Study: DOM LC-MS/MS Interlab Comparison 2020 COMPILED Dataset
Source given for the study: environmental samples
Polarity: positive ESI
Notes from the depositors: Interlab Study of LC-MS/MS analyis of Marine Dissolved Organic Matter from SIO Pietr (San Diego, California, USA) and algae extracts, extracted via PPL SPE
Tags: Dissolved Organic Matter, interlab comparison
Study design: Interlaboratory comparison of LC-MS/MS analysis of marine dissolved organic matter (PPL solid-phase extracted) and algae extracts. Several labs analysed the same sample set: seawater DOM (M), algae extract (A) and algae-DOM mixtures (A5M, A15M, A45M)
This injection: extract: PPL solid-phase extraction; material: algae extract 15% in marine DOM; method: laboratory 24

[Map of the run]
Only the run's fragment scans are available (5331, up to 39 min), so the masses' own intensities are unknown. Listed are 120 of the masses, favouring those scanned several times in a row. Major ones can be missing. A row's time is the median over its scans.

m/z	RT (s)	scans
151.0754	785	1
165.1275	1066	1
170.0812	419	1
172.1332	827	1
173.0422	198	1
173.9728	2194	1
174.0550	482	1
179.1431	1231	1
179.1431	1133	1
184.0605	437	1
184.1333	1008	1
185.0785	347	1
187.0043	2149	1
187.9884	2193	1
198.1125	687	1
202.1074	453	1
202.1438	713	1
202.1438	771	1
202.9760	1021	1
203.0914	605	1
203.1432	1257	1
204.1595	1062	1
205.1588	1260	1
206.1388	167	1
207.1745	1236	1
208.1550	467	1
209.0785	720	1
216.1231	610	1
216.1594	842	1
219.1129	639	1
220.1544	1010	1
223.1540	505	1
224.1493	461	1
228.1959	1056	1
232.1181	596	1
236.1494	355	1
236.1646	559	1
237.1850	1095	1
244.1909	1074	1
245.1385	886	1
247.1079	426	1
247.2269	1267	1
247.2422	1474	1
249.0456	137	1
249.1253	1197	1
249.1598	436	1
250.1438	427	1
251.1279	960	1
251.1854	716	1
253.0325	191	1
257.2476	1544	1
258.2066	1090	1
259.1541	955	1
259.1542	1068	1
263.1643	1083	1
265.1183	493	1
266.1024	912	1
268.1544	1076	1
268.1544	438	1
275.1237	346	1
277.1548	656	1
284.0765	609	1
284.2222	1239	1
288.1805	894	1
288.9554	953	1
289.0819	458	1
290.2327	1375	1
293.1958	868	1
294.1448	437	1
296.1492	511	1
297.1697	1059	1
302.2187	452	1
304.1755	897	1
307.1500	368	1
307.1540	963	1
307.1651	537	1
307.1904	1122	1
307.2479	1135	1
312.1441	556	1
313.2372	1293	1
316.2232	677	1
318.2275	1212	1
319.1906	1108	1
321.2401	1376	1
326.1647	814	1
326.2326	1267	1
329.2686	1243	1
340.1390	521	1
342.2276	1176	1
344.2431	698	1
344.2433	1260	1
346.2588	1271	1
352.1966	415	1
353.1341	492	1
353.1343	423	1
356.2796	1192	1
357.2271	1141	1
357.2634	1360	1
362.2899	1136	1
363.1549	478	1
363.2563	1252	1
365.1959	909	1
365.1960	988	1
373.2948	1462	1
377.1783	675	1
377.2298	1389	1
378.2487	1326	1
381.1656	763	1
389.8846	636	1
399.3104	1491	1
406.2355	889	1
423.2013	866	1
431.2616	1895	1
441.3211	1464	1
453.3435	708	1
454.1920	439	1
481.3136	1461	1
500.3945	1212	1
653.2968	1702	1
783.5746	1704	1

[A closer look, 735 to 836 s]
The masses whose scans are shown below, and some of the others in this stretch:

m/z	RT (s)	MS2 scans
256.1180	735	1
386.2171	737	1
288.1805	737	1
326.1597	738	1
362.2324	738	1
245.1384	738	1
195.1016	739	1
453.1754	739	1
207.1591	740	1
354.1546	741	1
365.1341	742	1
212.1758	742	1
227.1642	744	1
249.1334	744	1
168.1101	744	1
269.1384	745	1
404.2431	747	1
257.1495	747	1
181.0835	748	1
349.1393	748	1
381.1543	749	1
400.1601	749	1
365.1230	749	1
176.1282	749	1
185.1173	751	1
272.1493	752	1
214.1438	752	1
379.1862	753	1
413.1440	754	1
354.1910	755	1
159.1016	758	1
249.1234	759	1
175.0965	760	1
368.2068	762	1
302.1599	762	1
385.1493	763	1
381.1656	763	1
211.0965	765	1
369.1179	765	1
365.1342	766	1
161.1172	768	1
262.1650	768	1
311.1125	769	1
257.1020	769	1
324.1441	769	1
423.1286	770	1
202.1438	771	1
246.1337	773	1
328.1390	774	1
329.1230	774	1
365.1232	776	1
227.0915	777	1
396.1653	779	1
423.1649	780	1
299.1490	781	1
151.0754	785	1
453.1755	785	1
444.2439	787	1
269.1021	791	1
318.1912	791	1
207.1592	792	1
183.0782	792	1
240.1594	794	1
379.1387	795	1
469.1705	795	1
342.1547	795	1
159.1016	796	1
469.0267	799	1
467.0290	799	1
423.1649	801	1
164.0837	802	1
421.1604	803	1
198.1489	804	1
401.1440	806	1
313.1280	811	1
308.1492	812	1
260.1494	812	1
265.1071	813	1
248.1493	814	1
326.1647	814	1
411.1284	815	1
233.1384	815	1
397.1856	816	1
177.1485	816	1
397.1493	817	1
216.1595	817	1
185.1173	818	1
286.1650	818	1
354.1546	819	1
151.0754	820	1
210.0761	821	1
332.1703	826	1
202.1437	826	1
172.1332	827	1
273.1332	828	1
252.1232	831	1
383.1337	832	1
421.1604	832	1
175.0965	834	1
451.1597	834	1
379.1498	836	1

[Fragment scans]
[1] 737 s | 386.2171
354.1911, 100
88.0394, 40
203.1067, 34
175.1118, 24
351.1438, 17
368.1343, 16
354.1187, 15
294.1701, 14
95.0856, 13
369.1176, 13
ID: Ion C19H32NO7+, likely [M+H]+ of C19H31NO7; structure open. Estimated probability 0.79.
Assigned peaks:
88.0394 C3H6NO2+
95.0856 C7H11+
175.1118 C12H15O+
203.1067 C13H15O2+
294.1701 C16H24NO4+ (C3H8O3 lost)
354.1911 C18H28NO6+ (CH4O lost)

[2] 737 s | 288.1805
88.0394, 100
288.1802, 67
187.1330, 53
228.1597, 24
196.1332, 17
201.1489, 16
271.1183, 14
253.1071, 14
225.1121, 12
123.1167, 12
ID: Ion C14H26NO5+, likely [M+H]+ of C14H25NO5; structure open. Estimated probability 0.82.
Assigned peaks:
88.0394 C3H6NO2+
123.1167 C9H15+ (C5H11NO5 lost)
187.1330 C10H19O3+ (C4H7NO2 lost)
196.1332 C11H18NO2+ (C3H8O3 lost)
201.1489 C11H21O3+ (C3H5NO2 lost)
225.1121 C12H17O4+
228.1597 C12H22NO3+ (C2H4O2 lost)
288.1802 precursor

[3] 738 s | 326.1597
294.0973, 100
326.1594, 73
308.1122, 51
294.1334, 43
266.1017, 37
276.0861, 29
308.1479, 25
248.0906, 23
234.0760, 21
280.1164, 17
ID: Tentative composition C16H24NO6+. This spectrum alone may not be enough to confirm it.

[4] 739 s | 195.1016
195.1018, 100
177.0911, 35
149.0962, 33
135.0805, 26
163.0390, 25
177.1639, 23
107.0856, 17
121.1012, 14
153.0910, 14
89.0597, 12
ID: Composition C11H15O3+; not identified further. Estimated probability 1.00.
Assigned peaks:
107.0856 C8H11+ (C3H4O3 lost)
121.1012 C9H13+ (C2H2O3 lost)
135.0805 C9H11O+ (C2H4O2 lost)
149.0962 C10H13O+ (CH2O2 lost)
153.0910 C9H13O2+ (C2H2O lost)
177.0911 C11H13O2+ (H2O lost)
195.1018 precursor

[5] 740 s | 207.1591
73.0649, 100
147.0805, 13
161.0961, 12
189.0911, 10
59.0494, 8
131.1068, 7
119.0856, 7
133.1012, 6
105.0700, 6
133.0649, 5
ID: Ion C10H23O4+, likely [M+H]+ of C10H22O4; structure open. Estimated probability 0.94.
Structure candidates for C10H22O4 [M+H]+, most likely first:
COCC(C)OCC(C)OCC(C)O 0.23
2-[2-(2-methoxypropoxy)propoxy]propan-1-ol, COC(C)COC(C)COC(C)CO 0.03
none of these 0.74
Assigned peaks:
59.0494 C3H7O+ (C7H16O3 lost)
73.0649 C4H9O+ (C6H14O3 lost)
105.0700 C8H9+
119.0856 C9H11+
131.1068 C7H15O2+ (C3H8O2 lost)

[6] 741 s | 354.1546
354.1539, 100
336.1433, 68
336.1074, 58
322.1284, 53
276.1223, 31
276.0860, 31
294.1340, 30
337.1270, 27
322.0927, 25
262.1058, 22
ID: Composition C17H24NO7+; not identified further.

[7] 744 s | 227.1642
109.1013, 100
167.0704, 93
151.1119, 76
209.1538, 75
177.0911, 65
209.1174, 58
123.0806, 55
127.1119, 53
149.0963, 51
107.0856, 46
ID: Composition C13H23O3+; not identified further. Estimated probability 0.99.
Assigned peaks:
107.0856 C8H11+ (C5H12O3 lost)
109.1013 C8H13+ (C5H10O3 lost)
123.0806 C8H11O+ (C5H12O2 lost)
127.1119 C8H15O+ (C5H8O2 lost)
149.0963 C10H13O+
151.1119 C10H15O+ (C3H8O2 lost)
209.1538 C13H21O2+ (H2O lost)

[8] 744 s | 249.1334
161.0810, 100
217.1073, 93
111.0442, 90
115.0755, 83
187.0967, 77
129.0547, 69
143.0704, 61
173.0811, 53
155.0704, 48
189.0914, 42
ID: Ion C11H21O6+, likely [M+H]+ of C11H20O6; structure open. Estimated probability 0.99.
Assigned peaks:
111.0442 C6H7O2+
115.0755 C6H11O2+ (C5H10O4 lost)
129.0547 C6H9O3+ (C5H12O3 lost)
143.0704 C7H11O3+ (C4H10O3 lost)
155.0704 C8H11O3+
161.0810 C7H13O4+ (C4H8O2 lost)
173.0811 C8H13O4+ (C3H8O2 lost)
187.0967 C9H15O4+ (C2H6O2 lost)
217.1073 C10H17O5+ (CH4O lost)

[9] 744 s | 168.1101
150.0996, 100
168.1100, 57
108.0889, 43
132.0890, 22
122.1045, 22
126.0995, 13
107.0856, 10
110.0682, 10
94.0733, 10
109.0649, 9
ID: Composition C10H15O2+; not identified further. What was isolated is the M+1 isotope of that ion.

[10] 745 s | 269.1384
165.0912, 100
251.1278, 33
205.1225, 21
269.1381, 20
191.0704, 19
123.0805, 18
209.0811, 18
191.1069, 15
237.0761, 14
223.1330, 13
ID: Composition C14H21O5+; not identified further. Estimated probability 1.00.
Assigned peaks:
123.0805 C8H11O+ (C6H10O4 lost)
165.0912 C10H13O2+ (C4H8O3 lost)
191.0704 C11H11O3+
191.1069 C12H15O2+ (C2H6O3 lost)
205.1225 C13H17O2+ (CH2O2 + H2O lost)
209.0811 C11H13O4+ (C3H8O lost)
223.1330 C13H19O3+ (CH2O2 lost)
251.1278 C14H19O4+ (H2O lost)
269.1381 precursor

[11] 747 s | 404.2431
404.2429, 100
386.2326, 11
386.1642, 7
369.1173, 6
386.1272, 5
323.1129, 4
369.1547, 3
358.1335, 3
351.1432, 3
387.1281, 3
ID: Tentative composition C23H34NO5+.

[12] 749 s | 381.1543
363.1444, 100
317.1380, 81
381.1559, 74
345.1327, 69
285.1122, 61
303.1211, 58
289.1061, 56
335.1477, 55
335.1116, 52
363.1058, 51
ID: Ion C19H25O8+, likely [M+H]+ of C19H24O8; structure open. Estimated probability 0.97.
Assigned peaks:
285.1122 C17H17O4+
317.1380 C18H21O5+ (CH2O2 + H2O lost)
345.1327 C19H21O6+ (2 H2O lost)
363.1444 C19H23O7+ (H2O lost)
381.1559 precursor

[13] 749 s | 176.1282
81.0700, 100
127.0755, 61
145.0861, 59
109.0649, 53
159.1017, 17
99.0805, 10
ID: Ion C8H18NO3+, likely [M+NH4]+ of C8H14O3; structure open. Estimated probability 0.92.
Assigned peaks:
81.0700 C6H9+
99.0805 C6H11O+ (C2H7NO2 lost)
109.0649 C7H9O+
127.0755 C7H11O2+
145.0861 C7H13O3+ (CH5N lost)
159.1017 C8H15O3+ (NH3 lost)

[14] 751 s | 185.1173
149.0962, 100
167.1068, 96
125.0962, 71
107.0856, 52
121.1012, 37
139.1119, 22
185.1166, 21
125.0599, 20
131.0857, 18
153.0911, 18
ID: Level 3: related to the [M+H]+ ion of Loliolide, CC1(C)CC(O)CC2(C)OC(=O)C=C12, with -C (-12.0000 Da). Likely C10H16O3, observed as [M+H]+. The scaffold is a hypothesis.
Assigned peaks:
107.0856 C8H11+ (C2H6O3 lost)
121.1012 C9H13+ (CH2O2 + H2O lost)
125.0599 C7H9O2+ (C3H8O lost)
125.0962 C8H13O+ (C2H4O2 lost)
131.0857 C10H11+ (3 H2O lost)
139.1119 C9H15O+ (CH2O2 lost)
149.0962 C10H13O+ (2 H2O lost)
167.1068 C10H15O2+ (H2O lost)
185.1166 precursor

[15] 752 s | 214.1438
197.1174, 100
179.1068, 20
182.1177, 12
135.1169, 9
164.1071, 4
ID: [M+NH4]+ of C11H16O3; a weak lead is Loliolide, CC1(C)CC(O)CC2(C)OC(=O)C=C12 or something close to it. Estimated probability 0.63.
Structure candidates for C11H16O3 [M+NH4]+, most likely first:
Loliolide, CC1(C)CC(O)CC2(C)OC(=O)C=C12 0.38
8-hydroxy-5,5-dimethyl-4-oxatricyclo[5.2.1.02,6]decan-3-one, CC1(C)OC(=O)C2C3CC(O)C(C3)C21 0.07
none of these 0.55
Assigned peaks:
135.1169 C10H15+ (CH5NO3 lost)
164.1071 C10H14NO+
179.1068 C11H15O2+ (H2O + NH3 lost)
182.1177 C10H16NO2+ (CH4O lost)
197.1174 C11H17O3+ (NH3 lost)

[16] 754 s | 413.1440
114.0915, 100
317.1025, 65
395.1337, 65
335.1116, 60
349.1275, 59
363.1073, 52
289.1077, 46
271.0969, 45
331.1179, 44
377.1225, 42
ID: Ion C19H25O10+, likely [M+H]+ of C19H24O10; structure open. Estimated probability 0.88.
Assigned peaks:
271.0969 C16H15O4+
289.1077 C16H17O5+ (C3H8O5 lost)
317.1025 C17H17O6+
331.1179 C18H19O6+
363.1073 C18H19O8+
377.1225 C19H21O8+ (2 H2O lost)
395.1337 C19H23O9+ (H2O lost)

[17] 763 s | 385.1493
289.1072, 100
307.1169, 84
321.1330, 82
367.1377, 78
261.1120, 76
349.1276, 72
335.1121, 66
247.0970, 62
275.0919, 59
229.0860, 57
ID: Ion C18H25O9+, likely [M+H]+ of C18H24O9; structure open. Estimated probability 0.95.
Assigned peaks:
247.0970 C14H15O4+ (C4H10O5 lost)
261.1120 C15H17O4+ (C3H8O5 lost)
275.0919 C15H15O5+
289.1072 C16H17O5+
321.1330 C17H21O6+ (CH2O2 + H2O lost)
335.1121 C17H19O7+
349.1276 C18H21O7+ (2 H2O lost)

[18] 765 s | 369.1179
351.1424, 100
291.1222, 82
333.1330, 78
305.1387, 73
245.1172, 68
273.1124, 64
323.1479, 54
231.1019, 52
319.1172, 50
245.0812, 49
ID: Ion C17H21O9+, likely [M+H]+ of C17H20O9; structure open. Estimated probability 0.81.
Assigned peaks:
231.1019 C14H15O3+ (C3H6O6 lost)
245.0812 C14H13O4+ (C3H8O5 lost)
245.1172 C15H17O3+ (C2H4O6 lost)
273.1124 C16H17O4+ (CH4O5 lost)
291.1222 C16H19O5+ (CH2O4 lost)

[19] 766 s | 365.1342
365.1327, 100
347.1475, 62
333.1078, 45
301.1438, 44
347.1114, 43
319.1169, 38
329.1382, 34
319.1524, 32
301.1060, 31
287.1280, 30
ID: Losses from the precursor: CH4O to 333.1078. No confident formula. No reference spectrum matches.

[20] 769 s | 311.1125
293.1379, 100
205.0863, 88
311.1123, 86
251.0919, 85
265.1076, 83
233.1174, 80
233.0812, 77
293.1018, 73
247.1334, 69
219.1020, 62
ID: Ion C15H19O7+, likely [M+H]+ of C15H18O7; structure open. Estimated probability 0.74.
Assigned peaks:
205.0863 C12H13O3+ (C3H6O4 lost)
219.1020 C13H15O3+ (C2H4O4 lost)
233.0812 C13H13O4+ (C2H6O3 lost)
233.1174 C14H17O3+ (CH2O4 lost)
251.0919 C13H15O5+ (C2H4O2 lost)
265.1076 C14H17O5+ (CH2O2 lost)
293.1018 C15H17O6+ (H2O lost)
311.1123 precursor

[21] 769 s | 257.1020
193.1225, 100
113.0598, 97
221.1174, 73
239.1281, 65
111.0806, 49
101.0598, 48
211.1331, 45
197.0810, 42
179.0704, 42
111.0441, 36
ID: Composition C12H17O6+; not identified further. Estimated probability 0.99.
Assigned peaks:
101.0598 C5H9O2+ (C7H8O4 lost)
111.0441 C6H7O2+ (C6H10O4 lost)
111.0806 C7H11O+ (C5H6O5 lost)
113.0598 C6H9O2+ (C6H8O4 lost)
179.0704 C10H11O3+ (C2H6O3 lost)
197.0810 C10H13O4+ (C2H4O2 lost)

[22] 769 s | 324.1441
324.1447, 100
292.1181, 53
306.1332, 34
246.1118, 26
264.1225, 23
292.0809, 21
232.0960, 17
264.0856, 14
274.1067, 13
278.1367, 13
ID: Ion C16H22NO6+, likely [M+H]+ of C16H21NO6; structure open. Estimated probability 0.77.
Assigned peaks:
246.1118 C14H16NO3+ (C2H6O3 lost)
264.1225 C14H18NO4+ (C2H4O2 lost)
274.1067 C15H16NO4+
292.1181 C15H18NO5+ (CH4O lost)
306.1332 C16H20NO5+ (H2O lost)
324.1447 precursor

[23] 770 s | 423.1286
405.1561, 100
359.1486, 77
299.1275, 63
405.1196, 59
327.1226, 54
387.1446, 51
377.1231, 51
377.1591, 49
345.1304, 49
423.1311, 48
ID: Tentative composition C20H23O10+. Estimated probability 0.78.
Assigned peaks:
299.1275 C18H19O4+ (C2H4O6 lost)
327.1226 C19H19O5+ (CH4O5 lost)
377.1231 C19H21O8+ (CH2O2 lost)
405.1196 C20H21O9+ (H2O lost)
423.1311 precursor

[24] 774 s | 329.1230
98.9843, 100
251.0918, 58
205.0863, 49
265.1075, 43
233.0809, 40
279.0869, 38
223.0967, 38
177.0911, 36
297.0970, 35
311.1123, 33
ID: Ion C15H21O8+, likely [M+H]+ of C15H20O8; structure open. Estimated probability 0.93.
Assigned peaks:
177.0911 C11H13O2+ (C4H8O6 lost)
205.0863 C12H13O3+ (C3H8O5 lost)
223.0967 C12H15O4+ (C3H6O4 lost)
233.0809 C13H13O4+
251.0918 C13H15O5+ (C2H6O3 lost)
265.1075 C14H17O5+ (CH2O2 + H2O lost)
279.0869 C14H15O6+
297.0970 C14H17O7+ (CH4O lost)
311.1123 C15H19O7+ (H2O lost)

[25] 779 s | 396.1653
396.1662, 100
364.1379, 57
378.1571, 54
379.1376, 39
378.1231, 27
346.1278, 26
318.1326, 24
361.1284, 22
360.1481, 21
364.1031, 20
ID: Tentative composition C19H26NO8+. Another ion of the same compound would help confirm this.

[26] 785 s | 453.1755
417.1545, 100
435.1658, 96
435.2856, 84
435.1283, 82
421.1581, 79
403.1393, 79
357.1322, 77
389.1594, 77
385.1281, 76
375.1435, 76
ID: Tentative composition C22H29O10+. This spectrum alone may not be enough to confirm it. Estimated probability 0.80.
Assigned peaks:
375.1435 C20H23O7+ (C2H6O3 lost)
385.1281 C21H21O7+
389.1594 C21H25O7+ (CH2O2 + H2O lost)
403.1393 C21H23O8+
417.1545 C22H25O8+ (2 H2O lost)
435.1658 C22H27O9+ (H2O lost)

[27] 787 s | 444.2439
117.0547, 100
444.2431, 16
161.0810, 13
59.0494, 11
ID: [M+NH4]+ of C18H34O11; a weak lead is COC(=O)COCCOCCOCCOCCOCCOCCOCC(=O)OC or something close to it. Estimated probability 0.51.
Structure candidates for C18H34O11 [M+NH4]+, most likely first:
COC(=O)COCCOCCOCCOCCOCCOCCOCC(=O)OC 0.34
O=C(O)CCOCCOCCOCCOCCOCCOCCOCCC(=O)O 0.04
none of these 0.62
Assigned peaks:
59.0494 C3H7O+
117.0547 C5H9O3+
161.0810 C7H13O4+
444.2431 precursor

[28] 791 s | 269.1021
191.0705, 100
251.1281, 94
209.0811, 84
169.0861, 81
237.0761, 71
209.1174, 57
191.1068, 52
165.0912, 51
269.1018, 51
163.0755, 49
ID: Composition C13H17O6+; not identified further. Estimated probability 1.00.
Assigned peaks:
163.0755 C10H11O2+ (C3H6O4 lost)
165.0912 C10H13O2+ (C3H4O4 lost)
169.0861 C9H13O3+ (C4H4O3 lost)
191.0705 C11H11O3+ (C2H6O3 lost)
191.1068 C12H15O2+ (CH2O4 lost)
209.0811 C11H13O4+ (C2H4O2 lost)
237.0761 C12H13O5+ (CH4O lost)
269.1018 precursor

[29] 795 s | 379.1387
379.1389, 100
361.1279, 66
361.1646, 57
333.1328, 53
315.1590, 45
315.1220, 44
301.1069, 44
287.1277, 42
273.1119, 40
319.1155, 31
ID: Composition C19H23O8+; not identified further. Estimated probability 0.98.
Assigned peaks:
273.1119 C16H17O4+ (C3H6O4 lost)
287.1277 C17H19O4+ (C2H4O4 lost)
301.1069 C17H17O5+ (C2H6O3 lost)
333.1328 C18H21O6+ (CH2O2 lost)
361.1279 C19H21O7+ (H2O lost)
379.1389 precursor

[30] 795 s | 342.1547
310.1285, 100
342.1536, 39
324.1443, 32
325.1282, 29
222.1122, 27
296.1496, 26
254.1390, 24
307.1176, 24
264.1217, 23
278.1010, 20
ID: Composition C16H24NO7+; not identified further. Estimated probability 0.98.
Assigned peaks:
222.1122 C12H16NO3+ (C4H8O4 lost)
254.1390 C13H20NO4+ (C3H4O3 lost)
296.1496 C15H22NO5+ (CH2O2 lost)
307.1176 C16H19O6+ (H2O + NH3 lost)
310.1285 C15H20NO6+ (CH4O lost)
324.1443 C16H22NO6+ (H2O lost)
325.1282 C16H21O7+ (NH3 lost)
342.1536 precursor

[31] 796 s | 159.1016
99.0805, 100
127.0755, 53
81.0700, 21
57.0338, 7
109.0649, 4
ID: Ion C8H15O3+, likely [M+H]+ of C8H14O3; structure open. Estimated probability 0.96.
Assigned peaks:
57.0338 C3H5O+ (C5H10O2 lost)
81.0700 C6H9+ (C2H6O3 lost)
99.0805 C6H11O+ (C2H4O2 lost)
109.0649 C7H9O+
127.0755 C7H11O2+ (CH4O lost)

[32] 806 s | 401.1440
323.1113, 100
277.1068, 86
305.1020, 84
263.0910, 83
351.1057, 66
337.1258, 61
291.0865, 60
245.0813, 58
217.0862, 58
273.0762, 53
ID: Tentative composition C18H25O10+. Estimated probability 0.60.
Assigned peaks:
217.0862 C13H13O3+ (C5H12O7 lost)
263.0910 C14H15O5+ (C4H10O5 lost)
273.0762 C15H13O5+
277.1068 C15H17O5+ (C3H8O5 lost)
291.0865 C15H15O6+
305.1020 C16H17O6+

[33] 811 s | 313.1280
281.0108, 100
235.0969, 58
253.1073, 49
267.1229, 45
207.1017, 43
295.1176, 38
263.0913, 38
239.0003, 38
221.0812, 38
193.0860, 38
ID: Ion C15H21O7+, likely [M+H]+ of C15H20O7; structure open. Estimated probability 0.92.
Assigned peaks:
193.0860 C11H13O3+ (C4H8O4 lost)
207.1017 C12H15O3+ (C3H6O4 lost)
221.0812 C12H13O4+ (C3H8O3 lost)
235.0969 C13H15O4+ (C2H6O3 lost)
253.1073 C13H17O5+ (C2H4O2 lost)
263.0913 C14H15O5+
267.1229 C14H19O5+ (CH2O2 lost)
295.1176 C15H19O6+ (H2O lost)

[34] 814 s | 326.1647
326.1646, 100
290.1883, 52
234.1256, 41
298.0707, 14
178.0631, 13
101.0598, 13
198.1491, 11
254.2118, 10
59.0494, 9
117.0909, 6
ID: Losses from the precursor: HCl to 290.1883. Low-mass fragments fit 117.0909 C6H13O2+, 101.0598 C5H9O2+, 59.0494 C3H7O+. No confident formula. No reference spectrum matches.

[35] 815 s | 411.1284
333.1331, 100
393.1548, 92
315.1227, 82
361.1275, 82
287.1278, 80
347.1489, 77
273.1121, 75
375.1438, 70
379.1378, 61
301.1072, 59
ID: Ion C19H23O10+, likely [M+H]+ of C19H22O10; structure open. Estimated probability 0.83.
Assigned peaks:
273.1121 C16H17O4+ (C3H6O6 lost)
287.1278 C17H19O4+ (C2H4O6 lost)
301.1072 C17H17O5+ (C2H6O5 lost)
315.1227 C18H19O5+ (CH4O5 lost)
333.1331 C18H21O6+ (CH2O4 lost)

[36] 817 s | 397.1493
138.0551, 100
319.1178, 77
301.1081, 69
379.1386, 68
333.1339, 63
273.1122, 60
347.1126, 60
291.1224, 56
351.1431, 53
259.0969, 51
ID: Ion C19H25O9+, likely [M+H]+ of C19H24O9; structure open. Estimated probability 0.96.
Assigned peaks:
259.0969 C15H15O4+ (C4H10O5 lost)
273.1122 C16H17O4+ (C3H8O5 lost)
291.1224 C16H19O5+ (C3H6O4 lost)
301.1081 C17H17O5+
319.1178 C17H19O6+ (C2H6O3 lost)
333.1339 C18H21O6+ (CH2O2 + H2O lost)
347.1126 C18H19O7+
351.1431 C18H23O7+ (CH2O2 lost)
379.1386 C19H23O8+ (H2O lost)

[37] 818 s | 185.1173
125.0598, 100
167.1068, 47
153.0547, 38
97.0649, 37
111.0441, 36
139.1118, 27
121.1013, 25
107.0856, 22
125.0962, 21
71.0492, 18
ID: Ion C10H17O3+, likely [M+H]+ of C10H16O3; structure open. Estimated probability 0.87.
Assigned peaks:
71.0492 C4H7O+ (C6H10O2 lost)
97.0649 C6H9O+ (C4H8O2 lost)
107.0856 C8H11+ (C2H6O3 lost)
111.0441 C6H7O2+ (C4H10O lost)
121.1013 C9H13+ (CH2O2 + H2O lost)
125.0598 C7H9O2+ (C3H8O lost)
125.0962 C8H13O+ (C2H4O2 lost)
139.1118 C9H15O+ (CH2O2 lost)
167.1068 C10H15O2+ (H2O lost)

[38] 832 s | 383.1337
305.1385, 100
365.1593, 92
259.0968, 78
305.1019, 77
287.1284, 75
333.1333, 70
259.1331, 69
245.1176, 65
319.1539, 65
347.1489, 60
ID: Tentative composition C18H23O9+. Estimated probability 0.84.
Assigned peaks:
245.1176 C15H17O3+ (C3H6O6 lost)
259.0968 C15H15O4+ (C3H8O5 lost)
259.1331 C16H19O3+ (C2H4O6 lost)
287.1284 C17H19O4+ (CH4O5 lost)
305.1019 C16H17O6+ (C2H6O3 lost)
305.1385 C17H21O5+ (CH2O4 lost)

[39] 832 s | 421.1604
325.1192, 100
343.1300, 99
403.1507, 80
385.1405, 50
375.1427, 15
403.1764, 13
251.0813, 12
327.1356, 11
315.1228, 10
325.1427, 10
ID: Losses from the precursor: H2O to 403.1507, 2 H2O to 385.1405. Formula candidates: C20H25N2O8+, score 0.87. Top candidate: [M+H]+ of C20H24N2O8. Under C20H25N2O8+: peaks explained: 403.1507 C20H23N2O7+, 385.1405 C20H21N2O6+, 343.1300 C18H19N2O5+, 325.1192 C18H17N2O4+, 315.1228 C18H19O5+. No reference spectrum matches.

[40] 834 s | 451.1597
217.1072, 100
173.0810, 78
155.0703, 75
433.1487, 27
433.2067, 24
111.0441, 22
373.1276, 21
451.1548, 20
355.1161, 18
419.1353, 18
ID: Ion C22H27O10+, likely [M+H]+ of C22H26O10; structure open. Estimated probability 0.75.
Assigned peaks:
111.0441 C6H7O2+
155.0703 C8H11O3+
173.0810 C8H13O4+
217.1072 C10H17O5+
373.1276 C20H21O7+ (C2H6O3 lost)
433.1487 C22H25O9+ (H2O lost)

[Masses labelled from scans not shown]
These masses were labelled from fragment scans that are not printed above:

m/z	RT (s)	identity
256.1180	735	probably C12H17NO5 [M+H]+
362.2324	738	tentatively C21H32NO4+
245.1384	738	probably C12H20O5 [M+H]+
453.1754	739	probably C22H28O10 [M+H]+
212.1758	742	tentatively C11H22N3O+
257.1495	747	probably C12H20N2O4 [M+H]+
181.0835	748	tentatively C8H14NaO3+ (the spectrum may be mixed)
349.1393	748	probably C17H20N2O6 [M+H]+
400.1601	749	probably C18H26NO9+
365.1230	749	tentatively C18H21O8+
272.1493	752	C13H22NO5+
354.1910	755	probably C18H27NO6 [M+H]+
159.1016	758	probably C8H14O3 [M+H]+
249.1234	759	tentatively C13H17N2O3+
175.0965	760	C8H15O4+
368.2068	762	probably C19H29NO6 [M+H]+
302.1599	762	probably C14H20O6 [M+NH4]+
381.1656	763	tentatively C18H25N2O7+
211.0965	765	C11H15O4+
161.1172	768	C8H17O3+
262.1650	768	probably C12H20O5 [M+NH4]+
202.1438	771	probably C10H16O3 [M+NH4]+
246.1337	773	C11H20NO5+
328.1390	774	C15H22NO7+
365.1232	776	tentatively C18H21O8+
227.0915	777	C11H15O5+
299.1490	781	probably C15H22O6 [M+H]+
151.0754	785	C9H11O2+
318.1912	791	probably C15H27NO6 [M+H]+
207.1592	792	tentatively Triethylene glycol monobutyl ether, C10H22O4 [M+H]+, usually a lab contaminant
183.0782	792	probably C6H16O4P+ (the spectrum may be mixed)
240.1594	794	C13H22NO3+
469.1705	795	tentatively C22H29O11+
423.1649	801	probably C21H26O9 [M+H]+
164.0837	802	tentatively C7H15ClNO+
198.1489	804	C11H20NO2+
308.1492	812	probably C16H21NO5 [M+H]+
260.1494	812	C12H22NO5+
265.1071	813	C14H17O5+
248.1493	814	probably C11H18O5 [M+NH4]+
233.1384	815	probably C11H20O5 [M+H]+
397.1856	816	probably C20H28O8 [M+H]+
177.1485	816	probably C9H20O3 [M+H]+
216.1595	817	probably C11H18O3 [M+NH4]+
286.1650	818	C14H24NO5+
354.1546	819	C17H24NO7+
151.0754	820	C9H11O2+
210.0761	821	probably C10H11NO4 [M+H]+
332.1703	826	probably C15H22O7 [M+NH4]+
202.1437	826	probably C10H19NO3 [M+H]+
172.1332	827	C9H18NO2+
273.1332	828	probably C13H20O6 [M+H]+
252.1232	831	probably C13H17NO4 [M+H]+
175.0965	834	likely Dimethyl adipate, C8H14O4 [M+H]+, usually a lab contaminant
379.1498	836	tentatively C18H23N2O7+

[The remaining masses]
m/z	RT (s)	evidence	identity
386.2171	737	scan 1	probably C19H31NO7 [M+H]+
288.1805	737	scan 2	probably C14H25NO5 [M+H]+
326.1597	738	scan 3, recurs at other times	tentatively C16H24NO6+ (perhaps background, or a peak's tail)
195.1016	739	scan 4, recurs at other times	C11H15O3+ (perhaps background, or a peak's tail)
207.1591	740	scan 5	probably C10H22O4 [M+H]+
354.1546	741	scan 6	probably C17H24NO7+
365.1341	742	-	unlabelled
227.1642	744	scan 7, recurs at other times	C13H23O3+ (perhaps background, or a peak's tail)
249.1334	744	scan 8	probably C11H20O6 [M+H]+
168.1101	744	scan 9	perhaps an isotope peak of C10H15O2+
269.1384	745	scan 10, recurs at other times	C14H21O5+ (perhaps background, or a peak's tail)
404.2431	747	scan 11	tentatively C23H34NO5+
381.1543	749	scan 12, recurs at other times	probably C19H24O8 [M+H]+ (perhaps background, or a peak's tail)
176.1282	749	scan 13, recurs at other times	probably C8H14O3 [M+NH4]+ (perhaps background, or a peak's tail)
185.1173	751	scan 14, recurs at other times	probably C10H16O3 [M+H]+ (perhaps background, or a peak's tail)
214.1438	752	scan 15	tentatively Loliolide or an isomer, C11H16O3 [M+NH4]+
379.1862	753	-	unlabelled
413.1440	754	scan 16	probably C19H24O10 [M+H]+
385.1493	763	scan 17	probably C18H24O9 [M+H]+
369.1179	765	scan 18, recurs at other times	probably C17H20O9 [M+H]+ (perhaps background, or a peak's tail)
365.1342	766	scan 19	unlabelled
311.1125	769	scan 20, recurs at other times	probably C15H18O7 [M+H]+ (perhaps background, or a peak's tail)
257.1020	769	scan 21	C12H17O6+
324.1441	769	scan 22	probably C16H21NO6 [M+H]+
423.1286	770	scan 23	tentatively C20H23O10+
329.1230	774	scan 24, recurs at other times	probably C15H20O8 [M+H]+ (perhaps background, or a peak's tail)
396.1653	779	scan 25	tentatively C19H26NO8+
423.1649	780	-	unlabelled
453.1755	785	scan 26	tentatively C22H29O10+
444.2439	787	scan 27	tentatively COC(=O)COCCOCCOCCOCCOCCOCCOCC(=O)OC or an isomer, C18H34O11 [M+NH4]+, usually a lab contaminant
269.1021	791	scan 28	C13H17O6+
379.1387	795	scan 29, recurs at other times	C19H23O8+ (perhaps background, or a peak's tail)
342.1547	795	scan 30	C16H24NO7+
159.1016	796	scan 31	probably C8H14O3 [M+H]+
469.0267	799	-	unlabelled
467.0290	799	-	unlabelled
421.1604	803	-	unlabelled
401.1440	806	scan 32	tentatively C18H25O10+
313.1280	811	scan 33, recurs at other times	probably C15H20O7 [M+H]+ (perhaps background, or a peak's tail)
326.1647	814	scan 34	unlabelled
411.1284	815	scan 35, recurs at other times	probably C19H22O10 [M+H]+ (perhaps background, or a peak's tail)
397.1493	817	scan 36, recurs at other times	probably C19H24O9 [M+H]+ (perhaps background, or a peak's tail)
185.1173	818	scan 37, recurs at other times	probably C10H16O3 [M+H]+ (perhaps background, or a peak's tail)
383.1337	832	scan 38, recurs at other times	tentatively C18H23O9+ (perhaps background, or a peak's tail)
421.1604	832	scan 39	unlabelled
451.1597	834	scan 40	probably C22H26O10 [M+H]+